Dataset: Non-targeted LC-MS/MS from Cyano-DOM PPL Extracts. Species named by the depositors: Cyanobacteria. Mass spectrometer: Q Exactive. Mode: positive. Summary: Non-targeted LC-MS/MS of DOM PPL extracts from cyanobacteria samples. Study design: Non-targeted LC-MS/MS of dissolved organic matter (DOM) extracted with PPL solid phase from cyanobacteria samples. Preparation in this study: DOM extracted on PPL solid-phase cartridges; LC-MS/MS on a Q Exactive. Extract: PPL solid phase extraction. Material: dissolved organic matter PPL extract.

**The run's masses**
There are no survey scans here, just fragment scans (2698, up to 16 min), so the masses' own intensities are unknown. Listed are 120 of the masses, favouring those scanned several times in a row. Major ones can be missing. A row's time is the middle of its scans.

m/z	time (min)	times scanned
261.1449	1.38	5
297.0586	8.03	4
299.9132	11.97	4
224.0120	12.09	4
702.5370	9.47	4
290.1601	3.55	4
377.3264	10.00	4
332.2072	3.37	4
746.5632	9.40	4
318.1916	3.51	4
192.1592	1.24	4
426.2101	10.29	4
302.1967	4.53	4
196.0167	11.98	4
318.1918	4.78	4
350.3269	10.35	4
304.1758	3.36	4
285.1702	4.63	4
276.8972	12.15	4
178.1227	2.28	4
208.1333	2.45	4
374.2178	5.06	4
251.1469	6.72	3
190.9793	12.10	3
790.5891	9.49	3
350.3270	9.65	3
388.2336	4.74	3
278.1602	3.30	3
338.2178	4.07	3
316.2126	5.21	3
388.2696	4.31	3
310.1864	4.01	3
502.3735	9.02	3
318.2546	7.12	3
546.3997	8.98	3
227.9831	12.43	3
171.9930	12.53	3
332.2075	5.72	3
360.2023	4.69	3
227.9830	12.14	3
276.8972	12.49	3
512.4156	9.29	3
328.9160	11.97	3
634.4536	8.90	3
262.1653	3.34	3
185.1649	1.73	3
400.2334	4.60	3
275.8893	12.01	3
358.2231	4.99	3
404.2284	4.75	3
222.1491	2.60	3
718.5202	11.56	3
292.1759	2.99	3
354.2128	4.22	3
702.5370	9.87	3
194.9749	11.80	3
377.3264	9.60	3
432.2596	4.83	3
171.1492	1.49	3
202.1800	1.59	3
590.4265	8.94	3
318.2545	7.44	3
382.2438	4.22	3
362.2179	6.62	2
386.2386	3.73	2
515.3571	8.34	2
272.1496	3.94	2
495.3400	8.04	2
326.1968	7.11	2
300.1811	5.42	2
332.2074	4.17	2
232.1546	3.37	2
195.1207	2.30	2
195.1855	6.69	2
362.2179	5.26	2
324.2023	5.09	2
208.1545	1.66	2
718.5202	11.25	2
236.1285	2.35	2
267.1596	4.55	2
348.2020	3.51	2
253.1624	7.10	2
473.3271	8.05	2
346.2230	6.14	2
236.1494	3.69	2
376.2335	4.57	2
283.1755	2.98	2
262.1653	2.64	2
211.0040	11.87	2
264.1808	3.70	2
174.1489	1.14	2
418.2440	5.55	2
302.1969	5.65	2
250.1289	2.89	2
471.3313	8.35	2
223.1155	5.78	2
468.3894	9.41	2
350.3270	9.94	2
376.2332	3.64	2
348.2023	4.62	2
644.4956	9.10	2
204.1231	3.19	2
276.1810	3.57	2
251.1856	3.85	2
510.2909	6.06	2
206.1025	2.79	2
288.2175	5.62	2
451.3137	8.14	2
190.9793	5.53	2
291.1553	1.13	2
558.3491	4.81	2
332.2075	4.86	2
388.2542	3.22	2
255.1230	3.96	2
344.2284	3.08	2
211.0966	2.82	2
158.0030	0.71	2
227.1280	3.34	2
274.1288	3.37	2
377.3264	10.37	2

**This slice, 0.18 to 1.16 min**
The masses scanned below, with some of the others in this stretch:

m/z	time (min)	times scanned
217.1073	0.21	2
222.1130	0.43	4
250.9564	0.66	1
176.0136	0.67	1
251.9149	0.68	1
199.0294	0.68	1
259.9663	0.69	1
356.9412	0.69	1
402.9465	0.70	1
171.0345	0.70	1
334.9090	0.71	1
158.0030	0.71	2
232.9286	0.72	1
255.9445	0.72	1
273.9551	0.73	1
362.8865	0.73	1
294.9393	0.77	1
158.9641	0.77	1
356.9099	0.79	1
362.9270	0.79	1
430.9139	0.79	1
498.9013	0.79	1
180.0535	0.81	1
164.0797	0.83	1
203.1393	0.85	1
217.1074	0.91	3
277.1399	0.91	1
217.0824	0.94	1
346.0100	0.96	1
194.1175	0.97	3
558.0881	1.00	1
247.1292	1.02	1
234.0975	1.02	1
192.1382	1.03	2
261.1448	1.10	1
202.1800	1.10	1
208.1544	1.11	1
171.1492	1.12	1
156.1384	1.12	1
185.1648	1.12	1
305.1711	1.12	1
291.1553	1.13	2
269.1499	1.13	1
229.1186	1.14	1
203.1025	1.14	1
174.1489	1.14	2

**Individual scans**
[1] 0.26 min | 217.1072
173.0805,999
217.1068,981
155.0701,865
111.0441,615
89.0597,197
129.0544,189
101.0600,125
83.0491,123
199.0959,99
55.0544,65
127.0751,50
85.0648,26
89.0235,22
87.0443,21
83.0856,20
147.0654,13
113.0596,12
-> Tentatively Lactone G (AA-DEG), O=C1CCCCC(=O)OCCOCCO1 or a related isomer (C10H16O5, [M+H]+). Estimated probability 0.62.
Assigned peaks:
- 217.1068: C10H17O5+ (precursor)
- 199.0959: C10H15O4+ (H2O lost)
- 173.0805: C8H13O4+ (C2H4O lost)
- 155.0701: C8H11O3+ (C2H6O2 lost)
- 129.0544: C6H9O3+ (C4H8O2 lost)
- 127.0751: C7H11O2+ (C3H6O3 lost)
- 111.0441: C6H7O2+ (C4H10O3 lost)
- 101.0600: C5H9O2+ (C5H8O3 lost)
- 89.0597: C4H9O2+ (C6H8O3 lost)
- 83.0491: C5H7O+ (C5H10O4 lost)
- 55.0544: C4H7+ (C6H10O5 lost)
Structure candidates for C10H16O5 [M+H]+, most likely first:
- Lactone G (AA-DEG), O=C1CCCCC(=O)OCCOCCO1, p=31%
- none of these, p=69%

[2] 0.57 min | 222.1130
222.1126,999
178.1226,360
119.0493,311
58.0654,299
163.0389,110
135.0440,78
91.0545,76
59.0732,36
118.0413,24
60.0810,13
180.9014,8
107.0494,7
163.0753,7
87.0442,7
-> The ion is C12H16NO3+. Estimated probability 1.00.
Assigned peaks:
- 222.1126: C12H16NO3+ (precursor)
- 178.1226: C11H16NO+ (CO2 lost)
- 163.0389: C9H7O3+ (C3H9N lost)
- 135.0440: C8H7O2+ (C4H9NO lost)
- 119.0493: C8H7O+ (C4H9NO2 lost)
- 91.0545: C7H7+ (C5H9NO3 lost)
- 58.0654: C3H8N+ (C9H8O3 lost)
Structure candidates for C12H16NO3 [M]+, most likely first:
- C[N+](C)(C)CC(=O)c1ccc(C(=O)O)cc1 (in silico), p=9%
- C[N+](C)(C)C(C(=O)O)C(=O)c1ccccc1 (in silico), p=7%
- none of these, p=84%

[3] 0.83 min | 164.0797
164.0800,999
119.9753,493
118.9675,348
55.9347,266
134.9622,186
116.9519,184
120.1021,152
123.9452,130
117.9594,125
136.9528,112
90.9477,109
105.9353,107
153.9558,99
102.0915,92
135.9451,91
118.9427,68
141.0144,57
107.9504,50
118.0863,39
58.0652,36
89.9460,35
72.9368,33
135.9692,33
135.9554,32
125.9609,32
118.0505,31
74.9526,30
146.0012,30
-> Low-mass fragments fit 118.0863 C5H12NO2+, 118.0505 C4H8NO3+, 58.0652 C3H8N+.

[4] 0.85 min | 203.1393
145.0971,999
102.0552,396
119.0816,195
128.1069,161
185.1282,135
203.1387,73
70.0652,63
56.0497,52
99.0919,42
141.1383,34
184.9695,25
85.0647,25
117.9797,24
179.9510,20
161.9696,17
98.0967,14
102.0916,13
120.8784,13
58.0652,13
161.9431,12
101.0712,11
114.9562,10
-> The ion is C9H19N2O3+. Estimated probability 1.00.
Assigned peaks:
- 203.1387: C9H19N2O3+ (precursor)
- 185.1282: C9H17N2O2+ (H2O lost)
- 145.0971: C6H13N2O2+ (C3H6O lost)
- 128.1069: C7H14NO+ (C2H5NO2 lost)
- 119.0816: C4H11N2O2+ (C5H8O lost)
- 102.0552: C4H8NO2+ (C5H11NO lost)
- 99.0919: C5H11N2+ (C4H8O3 lost)
- 70.0652: C4H8N+ (C5H11NO3 lost)
- 56.0497: C3H6N+ (C6H13NO3 lost)

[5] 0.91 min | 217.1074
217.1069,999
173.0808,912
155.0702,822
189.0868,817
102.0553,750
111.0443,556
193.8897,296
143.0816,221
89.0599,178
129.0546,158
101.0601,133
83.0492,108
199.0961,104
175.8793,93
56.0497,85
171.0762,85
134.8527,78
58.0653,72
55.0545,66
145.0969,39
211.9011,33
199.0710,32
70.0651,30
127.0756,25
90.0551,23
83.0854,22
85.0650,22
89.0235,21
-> [M+H]+ of C10H16O5; best candidate, uncertain: Lactone G (AA-DEG), O=C1CCCCC(=O)OCCOCCO1. Estimated probability 0.56.
Assigned peaks:
- 217.1069: C10H17O5+ (precursor)
- 199.0961: C10H15O4+ (H2O lost)
- 173.0808: C8H13O4+ (C2H4O lost)
- 155.0702: C8H11O3+ (C2H6O2 lost)
- 129.0546: C6H9O3+ (C4H8O2 lost)
- 111.0443: C6H7O2+ (C4H10O3 lost)
- 101.0601: C5H9O2+ (C5H8O3 lost)
- 89.0599: C4H9O2+ (C6H8O3 lost)
- 83.0492: C5H7O+ (C5H10O4 lost)
- 55.0545: C4H7+ (C6H10O5 lost)
Structure candidates for C10H16O5 [M+H]+, most likely first:
- Lactone G (AA-DEG), O=C1CCCCC(=O)OCCOCCO1, p=56%
- none of these, p=44%

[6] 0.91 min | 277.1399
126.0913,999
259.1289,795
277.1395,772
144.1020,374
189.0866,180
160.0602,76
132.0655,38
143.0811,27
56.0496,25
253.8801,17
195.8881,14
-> Ion C11H21N2O6+, likely [M+H]+ of C11H20N2O6; structure open. Estimated probability 0.99.
Assigned peaks:
- 277.1395: C11H21N2O6+ (precursor)
- 259.1289: C11H19N2O5+ (H2O lost)
- 189.0866: C7H13N2O4+ (C4H8O2 lost)
- 160.0602: C6H10NO4+ (C5H11NO2 lost)
- 144.1020: C7H14NO2+ (C4H7NO4 lost)
- 126.0913: C7H12NO+ (C4H9NO5 lost)

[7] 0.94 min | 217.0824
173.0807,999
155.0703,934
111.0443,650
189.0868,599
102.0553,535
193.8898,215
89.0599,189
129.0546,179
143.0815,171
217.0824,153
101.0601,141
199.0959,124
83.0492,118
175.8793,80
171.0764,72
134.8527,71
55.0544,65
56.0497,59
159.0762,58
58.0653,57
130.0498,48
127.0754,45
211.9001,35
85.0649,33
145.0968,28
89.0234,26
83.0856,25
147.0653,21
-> Ion C8H13N2O5+, likely [M+H]+ of C8H12N2O5; structure open. Estimated probability 0.86. Likely class: Carboxylic acids and derivatives.
Assigned peaks:
- 217.0824: C8H13N2O5+ (precursor)
- 189.0868: C7H13N2O4+ (CO lost)
- 171.0764: C7H11N2O3+ (CH2O2 lost)
- 159.0762: C6H11N2O3+ (C2H2O2 lost)
- 143.0815: C6H11N2O2+ (C2H2O3 lost)
- 130.0498: C5H8NO3+ (C3H5NO2 lost)
- 129.0546: C6H9O3+ (C2H4N2O2 lost)
- 127.0754: C7H11O2+ (CH2N2O3 lost)
- 111.0443: C6H7O2+ (C2H6N2O3 lost)
- 102.0553: C4H8NO2+ (C4H5NO3 lost)
- 101.0601: C5H9O2+ (C3H4N2O3 lost)
- 89.0599: C4H9O2+ (C4H4N2O3 lost)
- 83.0492: C5H7O+ (C3H6N2O4 lost)
- 58.0653: C3H8N+ (C5H5NO5 lost)
- 56.0497: C3H6N+ (C5H7NO5 lost)
- 55.0544: C4H7+ (C4H6N2O5 lost)

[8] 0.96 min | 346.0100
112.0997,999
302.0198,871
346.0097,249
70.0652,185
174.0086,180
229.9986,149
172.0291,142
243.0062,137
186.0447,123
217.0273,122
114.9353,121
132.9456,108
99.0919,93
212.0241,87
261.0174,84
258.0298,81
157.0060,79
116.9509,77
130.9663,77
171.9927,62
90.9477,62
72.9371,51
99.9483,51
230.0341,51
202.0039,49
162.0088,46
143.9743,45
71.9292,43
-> Probably not a sample metabolite as such: iron adduct ion, FeC10H14N2O8+. Estimated probability 0.72.

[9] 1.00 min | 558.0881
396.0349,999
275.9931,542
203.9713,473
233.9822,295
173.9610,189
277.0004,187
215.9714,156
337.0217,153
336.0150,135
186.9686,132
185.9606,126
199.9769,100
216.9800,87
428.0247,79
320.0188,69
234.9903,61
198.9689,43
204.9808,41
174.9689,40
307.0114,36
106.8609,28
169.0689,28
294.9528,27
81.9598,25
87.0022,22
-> Neutral losses: C6H10O5 to 396.0349, C12H20O10 to 233.9822.

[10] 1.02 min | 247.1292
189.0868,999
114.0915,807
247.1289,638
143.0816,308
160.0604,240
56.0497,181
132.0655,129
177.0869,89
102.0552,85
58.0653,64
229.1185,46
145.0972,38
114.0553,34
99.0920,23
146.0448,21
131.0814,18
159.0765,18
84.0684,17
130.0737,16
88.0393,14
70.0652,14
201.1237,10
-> Ion C10H19N2O5+, likely [M+H]+ of C10H18N2O5; structure open. Estimated probability 1.00. Likely class: Carboxylic acids and derivatives.
Assigned peaks:
- 247.1289: C10H19N2O5+ (precursor)
- 229.1185: C10H17N2O4+ (H2O lost)
- 189.0868: C7H13N2O4+ (C3H6O lost)
- 177.0869: C6H13N2O4+ (C4H6O lost)
- 160.0604: C6H10NO4+ (C4H9NO lost)
- 143.0816: C6H11N2O2+ (C4H8O3 lost)
- 132.0655: C5H10NO3+ (C5H9NO2 lost)
- 114.0915: C6H12NO+ (C4H7NO4 lost)
- 102.0552: C4H8NO2+ (C6H11NO3 lost)
- 58.0653: C3H8N+ (C7H11NO5 lost)
- 56.0497: C3H6N+ (C7H13NO5 lost)

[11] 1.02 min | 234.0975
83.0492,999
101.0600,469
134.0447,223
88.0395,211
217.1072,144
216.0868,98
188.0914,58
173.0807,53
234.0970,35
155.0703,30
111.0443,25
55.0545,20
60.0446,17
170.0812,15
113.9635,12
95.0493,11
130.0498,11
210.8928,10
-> Ion C9H16NO6+, likely [M+H]+ of C9H15NO6; structure open. Estimated probability 0.98.
Assigned peaks:
- 234.0970: C9H16NO6+ (precursor)
- 216.0868: C9H14NO5+ (H2O lost)
- 188.0914: C8H14NO4+ (CH2O2 lost)
- 173.0807: C8H13O4+ (CH3NO2 lost)
- 134.0447: C4H8NO4+ (C5H8O2 lost)
- 101.0600: C5H9O2+ (C4H7NO4 lost)
- 88.0395: C3H6NO2+ (C6H10O4 lost)
- 83.0492: C5H7O+ (C4H9NO5 lost)

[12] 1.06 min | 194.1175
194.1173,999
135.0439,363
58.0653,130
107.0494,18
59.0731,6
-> Tentatively (4-carboxyphenyl)methyl-trimethylazanium, C[N+](C)(C)Cc1ccc(C(=O)O)cc1 or a related isomer (C11H16NO2, [M]+). Estimated probability 0.52.
Assigned peaks:
- 194.1173: C11H16NO2+ (precursor)
- 135.0439: C8H7O2+ (C3H9N lost)
- 107.0494: C7H7O+ (C4H9NO lost)
- 58.0653: C3H8N+ (C8H8O2 lost)
Structure candidates for C11H16NO2 [M]+, most likely first:
- (4-carboxyphenyl)methyl-trimethylazanium, C[N+](C)(C)Cc1ccc(C(=O)O)cc1, p=35%
- (3-carboxyphenyl)methyl-trimethylazanium, C[N+](C)(C)Cc1cccc(C(=O)O)c1, p=6%
- none of these, p=59%

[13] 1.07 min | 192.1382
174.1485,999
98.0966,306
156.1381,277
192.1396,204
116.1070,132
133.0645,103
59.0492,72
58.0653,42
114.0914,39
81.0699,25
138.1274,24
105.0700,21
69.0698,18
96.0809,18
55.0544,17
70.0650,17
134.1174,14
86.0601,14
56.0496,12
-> The ion is C12H18NO+. A better scan would help confirm this.

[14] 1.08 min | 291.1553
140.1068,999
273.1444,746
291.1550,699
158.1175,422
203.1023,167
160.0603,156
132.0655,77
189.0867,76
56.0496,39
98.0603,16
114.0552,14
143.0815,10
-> Ion C12H23N2O6+, likely [M+H]+ of C12H22N2O6; structure open. Estimated probability 0.96. Likely class: Carboxylic acids and derivatives.
Assigned peaks:
- 291.1550: C12H23N2O6+ (precursor)
- 273.1444: C12H21N2O5+ (H2O lost)
- 203.1023: C8H15N2O4+ (C4H8O2 lost)
- 189.0867: C7H13N2O4+ (C5H10O2 lost)
- 160.0603: C6H10NO4+ (C6H13NO2 lost)
- 158.1175: C8H16NO2+ (C4H7NO4 lost)
- 140.1068: C8H14NO+ (C4H9NO5 lost)
- 132.0655: C5H10NO3+ (C7H13NO3 lost)

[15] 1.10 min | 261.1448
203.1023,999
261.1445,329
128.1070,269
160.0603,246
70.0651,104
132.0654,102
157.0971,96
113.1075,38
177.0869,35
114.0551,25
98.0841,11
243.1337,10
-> Ion C11H21N2O5+, likely [M+H]+ of C11H20N2O5; structure open. Estimated probability 0.99. Likely class: Carboxylic acids and derivatives.
Assigned peaks:
- 261.1445: C11H21N2O5+ (precursor)
- 203.1023: C8H15N2O4+ (C3H6O lost)
- 160.0603: C6H10NO4+ (C5H11NO lost)
- 157.0971: C7H13N2O2+ (C4H8O3 lost)
- 132.0654: C5H10NO3+ (C6H11NO2 lost)
- 128.1070: C7H14NO+ (C4H7NO4 lost)
- 70.0651: C4H8N+ (C7H13NO5 lost)
Structure candidates for C11H20N2O5 [M+H]+, most likely first:
- CC(=O)CC(C)NCCN(CC(=O)O)CC(=O)O (in silico), p=14%
- none of these, p=86%

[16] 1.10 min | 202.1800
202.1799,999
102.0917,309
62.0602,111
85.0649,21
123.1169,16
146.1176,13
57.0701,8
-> [M+H]+ of C11H23NO2, probably 4-Hydroxy-1-(2-hydroxyethyl)-2,2,6,6-tetramethylpiperidine, CC1(C)CC(O)CC(C)(C)N1CCO. Estimated probability 0.78. Likely class: Piperidines.
Assigned peaks:
- 202.1799: C11H24NO2+ (precursor)
- 146.1176: C7H16NO2+ (C4H8 lost)
- 123.1169: C9H15+
- 102.0917: C5H12NO+ (C6H12O lost)
- 85.0649: C5H9O+ (C6H15NO lost)
- 62.0602: C2H8NO+ (C9H16O lost)
Structure candidates for C11H23NO2 [M+H]+, most likely first:
- 4-Hydroxy-1-(2-hydroxyethyl)-2,2,6,6-tetramethylpiperidine, CC1(C)CC(O)CC(C)(C)N1CCO, p=78%
- 1-(2-hydroxyethyl)-2,2,5,6-tetramethylpiperidin-4-ol, CC1C(O)CC(C)(C)N(CCO)C1C, p=4%
- 1-(2-hydroxyethyl)-2,2,5,5-tetramethylpiperidin-4-ol, CC1(C)CN(CCO)C(C)(C)CC1O, p=4%
- none of these, p=14%

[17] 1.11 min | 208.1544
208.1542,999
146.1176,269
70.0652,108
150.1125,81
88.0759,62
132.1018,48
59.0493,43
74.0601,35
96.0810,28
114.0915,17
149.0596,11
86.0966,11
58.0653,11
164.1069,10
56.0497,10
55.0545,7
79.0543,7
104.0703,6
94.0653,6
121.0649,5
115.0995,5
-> The ion is C9H22NO4+. Estimated probability 1.00.
Assigned peaks:
- 208.1542: C9H22NO4+ (precursor)
- 150.1125: C6H16NO3+ (C3H6O lost)
- 146.1176: C7H16NO2+ (C2H6O2 lost)
- 132.1018: C6H14NO2+ (C3H8O2 lost)
- 114.0915: C6H12NO+
- 96.0810: C6H10N+
- 88.0759: C4H10NO+ (C5H12O3 lost)
- 86.0966: C5H12N+ (C4H10O4 lost)
- 74.0601: C3H8NO+ (C6H14O3 lost)
- 70.0652: C4H8N+
- 59.0493: C3H7O+ (C6H15NO3 lost)
Structure candidates for C9H22NO4 [M]+, most likely first:
- tris(2-hydroxyethyl)-(2-hydroxypropyl)azanium, CC(O)C[N+](CCO)(CCO)CCO, p=19%
- none of these, p=81%

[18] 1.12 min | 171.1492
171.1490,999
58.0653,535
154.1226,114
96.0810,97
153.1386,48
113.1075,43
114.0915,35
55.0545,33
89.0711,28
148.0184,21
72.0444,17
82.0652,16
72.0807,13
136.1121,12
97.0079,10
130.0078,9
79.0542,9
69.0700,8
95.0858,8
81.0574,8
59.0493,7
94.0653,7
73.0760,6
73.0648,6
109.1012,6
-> Ion C9H19N2O+, likely [M+H]+ of C9H18N2O; structure open. Estimated probability 0.98.
Assigned peaks:
- 171.1490: C9H19N2O+ (precursor)
- 154.1226: C9H16NO+ (NH3 lost)
- 153.1386: C9H17N2+ (H2O lost)
- 114.0915: C6H12NO+ (C3H7N lost)
- 113.1075: C6H13N2+ (C3H6O lost)
- 96.0810: C6H10N+ (C3H9NO lost)
- 89.0711: C3H9N2O+ (C6H10 lost)
- 58.0653: C3H8N+ (C6H11NO lost)
- 55.0545: C4H7+ (C5H12N2O lost)
Structure candidates for C9H18N2O [M+H]+, most likely first:
- CC1(C)CC(=NO)CC(C)(C)N1, p=38%
- none of these, p=62%

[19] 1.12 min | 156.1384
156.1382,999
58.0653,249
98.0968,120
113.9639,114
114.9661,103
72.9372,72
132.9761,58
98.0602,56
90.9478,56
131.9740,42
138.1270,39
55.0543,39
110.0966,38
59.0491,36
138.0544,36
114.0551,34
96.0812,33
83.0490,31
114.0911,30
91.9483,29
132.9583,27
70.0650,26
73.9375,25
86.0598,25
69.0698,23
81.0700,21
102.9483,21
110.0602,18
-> The ion is C9H18NO+. Possibly formed in the source. Estimated probability 1.00.
Assigned peaks:
- 156.1382: C9H18NO+ (precursor)
- 138.1270: C9H16N+ (H2O lost)
- 114.0911: C6H12NO+ (C3H6 lost)
- 110.0966: C7H12N+ (C2H6O lost)
- 98.0968: C6H12N+ (C3H6O lost)
- 98.0602: C5H8NO+ (C4H10 lost)
- 96.0812: C6H10N+ (C3H8O lost)
- 86.0598: C4H8NO+ (C5H10 lost)
- 83.0490: C5H7O+ (C4H11N lost)
- 81.0700: C6H9+ (C3H9NO lost)
- 70.0650: C4H8N+ (C5H10O lost)
- 69.0698: C5H9+ (C4H9NO lost)
- 59.0491: C3H7O+ (C6H11N lost)
- 58.0653: C3H8N+ (C6H10O lost)
- 55.0543: C4H7+ (C5H11NO lost)

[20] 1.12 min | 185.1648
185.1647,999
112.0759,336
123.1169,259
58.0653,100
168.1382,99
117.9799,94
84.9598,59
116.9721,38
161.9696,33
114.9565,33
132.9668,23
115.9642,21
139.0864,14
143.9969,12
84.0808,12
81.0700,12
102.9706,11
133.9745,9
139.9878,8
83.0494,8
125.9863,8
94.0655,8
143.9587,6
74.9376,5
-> The ion is C10H21N2O+. Estimated probability 0.96.
Assigned peaks:
- 185.1647: C10H21N2O+ (precursor)
- 168.1382: C10H18NO+ (NH3 lost)
- 123.1169: C9H15+ (CH6N2O lost)
- 112.0759: C6H10NO+ (C4H11N lost)
- 58.0653: C3H8N+ (C7H13NO lost)

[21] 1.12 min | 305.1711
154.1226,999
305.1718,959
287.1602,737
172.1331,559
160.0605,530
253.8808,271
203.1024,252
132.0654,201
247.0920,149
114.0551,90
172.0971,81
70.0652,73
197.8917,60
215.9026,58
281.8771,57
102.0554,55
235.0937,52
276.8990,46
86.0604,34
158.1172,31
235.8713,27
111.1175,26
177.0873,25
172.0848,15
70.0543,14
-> Ion C13H25N2O6+, likely [M+H]+ of C13H24N2O6; structure open. Estimated probability 0.98. Likely class: Carboxylic acids and derivatives.
Assigned peaks:
- 305.1718: C13H25N2O6+ (precursor)
- 287.1602: C13H23N2O5+ (H2O lost)
- 247.0920: C9H15N2O6+ (C4H10 lost)
- 235.0937: C8H15N2O6+ (C5H10 lost)
- 203.1024: C8H15N2O4+ (C5H10O2 lost)
- 172.1331: C9H18NO2+ (C4H7NO4 lost)
- 172.0971: C8H14NO3+ (C5H11NO3 lost)
- 160.0605: C6H10NO4+ (C7H15NO2 lost)
- 154.1226: C9H16NO+ (C4H9NO5 lost)
- 132.0654: C5H10NO3+ (C8H15NO3 lost)
- 114.0551: C5H8NO2+ (C8H17NO4 lost)
- 102.0554: C4H8NO2+
- 70.0652: C4H8N+
Structure candidates for C13H24N2O6 [M+H]+, most likely first:
- 2-[2-[bis(carboxymethyl)amino]ethyl-pentylamino]acetic acid, CCCCCN(CCN(CC(=O)O)CC(=O)O)CC(=O)O, p=32%
- none of these, p=68%

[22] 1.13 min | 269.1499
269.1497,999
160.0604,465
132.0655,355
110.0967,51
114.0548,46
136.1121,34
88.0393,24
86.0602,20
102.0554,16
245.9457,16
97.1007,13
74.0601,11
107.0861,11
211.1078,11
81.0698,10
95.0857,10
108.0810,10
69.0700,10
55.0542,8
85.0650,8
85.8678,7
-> Best ion formula, uncertain: C13H21N2O4+. This ion alone may not settle the call. Estimated probability 0.71.
Assigned peaks:
- 269.1497: C13H21N2O4+ (precursor)
- 160.0604: C6H10NO4+ (C7H11N lost)
- 136.1121: C9H14N+ (C4H7NO4 lost)
- 132.0655: C5H10NO3+ (C8H11NO lost)
- 114.0548: C5H8NO2+ (C8H13NO2 lost)
- 110.0967: C7H12N+ (C6H9NO4 lost)
- 88.0393: C3H6NO2+ (C10H15NO2 lost)
- 86.0602: C4H8NO+ (C9H13NO3 lost)

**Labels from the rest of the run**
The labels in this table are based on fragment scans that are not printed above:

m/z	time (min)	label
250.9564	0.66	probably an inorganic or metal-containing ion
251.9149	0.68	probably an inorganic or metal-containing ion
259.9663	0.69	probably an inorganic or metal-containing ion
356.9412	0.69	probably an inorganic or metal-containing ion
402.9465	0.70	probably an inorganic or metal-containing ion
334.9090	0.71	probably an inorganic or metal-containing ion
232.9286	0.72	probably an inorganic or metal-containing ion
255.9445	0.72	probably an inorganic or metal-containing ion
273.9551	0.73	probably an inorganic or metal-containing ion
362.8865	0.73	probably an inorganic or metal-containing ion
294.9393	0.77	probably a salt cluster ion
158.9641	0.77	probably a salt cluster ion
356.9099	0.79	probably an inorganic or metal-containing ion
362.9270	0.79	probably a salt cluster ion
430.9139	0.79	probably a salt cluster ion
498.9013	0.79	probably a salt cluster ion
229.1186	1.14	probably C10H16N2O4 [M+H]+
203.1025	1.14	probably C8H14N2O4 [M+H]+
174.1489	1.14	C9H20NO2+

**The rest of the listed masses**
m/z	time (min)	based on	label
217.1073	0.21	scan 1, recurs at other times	tentatively Lactone G (AA-DEG) or an isomer, C10H16O5 [M+H]+, usually a lab contaminant (perhaps background, or a peak's tail)
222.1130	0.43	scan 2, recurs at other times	C12H16NO3+ (perhaps background, or a peak's tail)
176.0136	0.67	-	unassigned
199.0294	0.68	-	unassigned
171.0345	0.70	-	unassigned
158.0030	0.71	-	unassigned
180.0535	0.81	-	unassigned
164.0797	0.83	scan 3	unassigned
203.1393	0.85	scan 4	C9H19N2O3+
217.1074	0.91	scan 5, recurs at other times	tentatively Lactone G (AA-DEG), C10H16O5 [M+H]+, usually a lab contaminant (perhaps background, or a peak's tail)
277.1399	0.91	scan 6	probably C11H20N2O6 [M+H]+
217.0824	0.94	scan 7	probably C8H12N2O5 [M+H]+
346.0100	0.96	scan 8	probably an iron adduct ion
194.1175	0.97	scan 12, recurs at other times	tentatively (4-carboxyphenyl)methyl-trimethylazanium or an isomer, C11H16NO2 [M]+, usually a lab contaminant (perhaps background, or a peak's tail)
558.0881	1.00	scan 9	unassigned
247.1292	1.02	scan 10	probably C10H18N2O5 [M+H]+
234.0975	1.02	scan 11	probably C9H15NO6 [M+H]+
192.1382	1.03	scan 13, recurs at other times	probably C12H18NO+ (perhaps background, or a peak's tail)
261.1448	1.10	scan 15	probably C11H20N2O5 [M+H]+
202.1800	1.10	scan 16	likely 4-Hydroxy-1-(2-hydroxyethyl)-2,2,6,6-tetramethylpiperidine, C11H23NO2 [M+H]+, usually a lab contaminant
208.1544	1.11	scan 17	C9H22NO4+
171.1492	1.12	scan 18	probably C9H18N2O [M+H]+
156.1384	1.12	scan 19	C9H18NO+
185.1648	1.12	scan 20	C10H21N2O+
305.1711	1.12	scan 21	probably C13H24N2O6 [M+H]+
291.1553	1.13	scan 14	probably C12H22N2O6 [M+H]+
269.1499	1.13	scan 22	tentatively C13H21N2O4+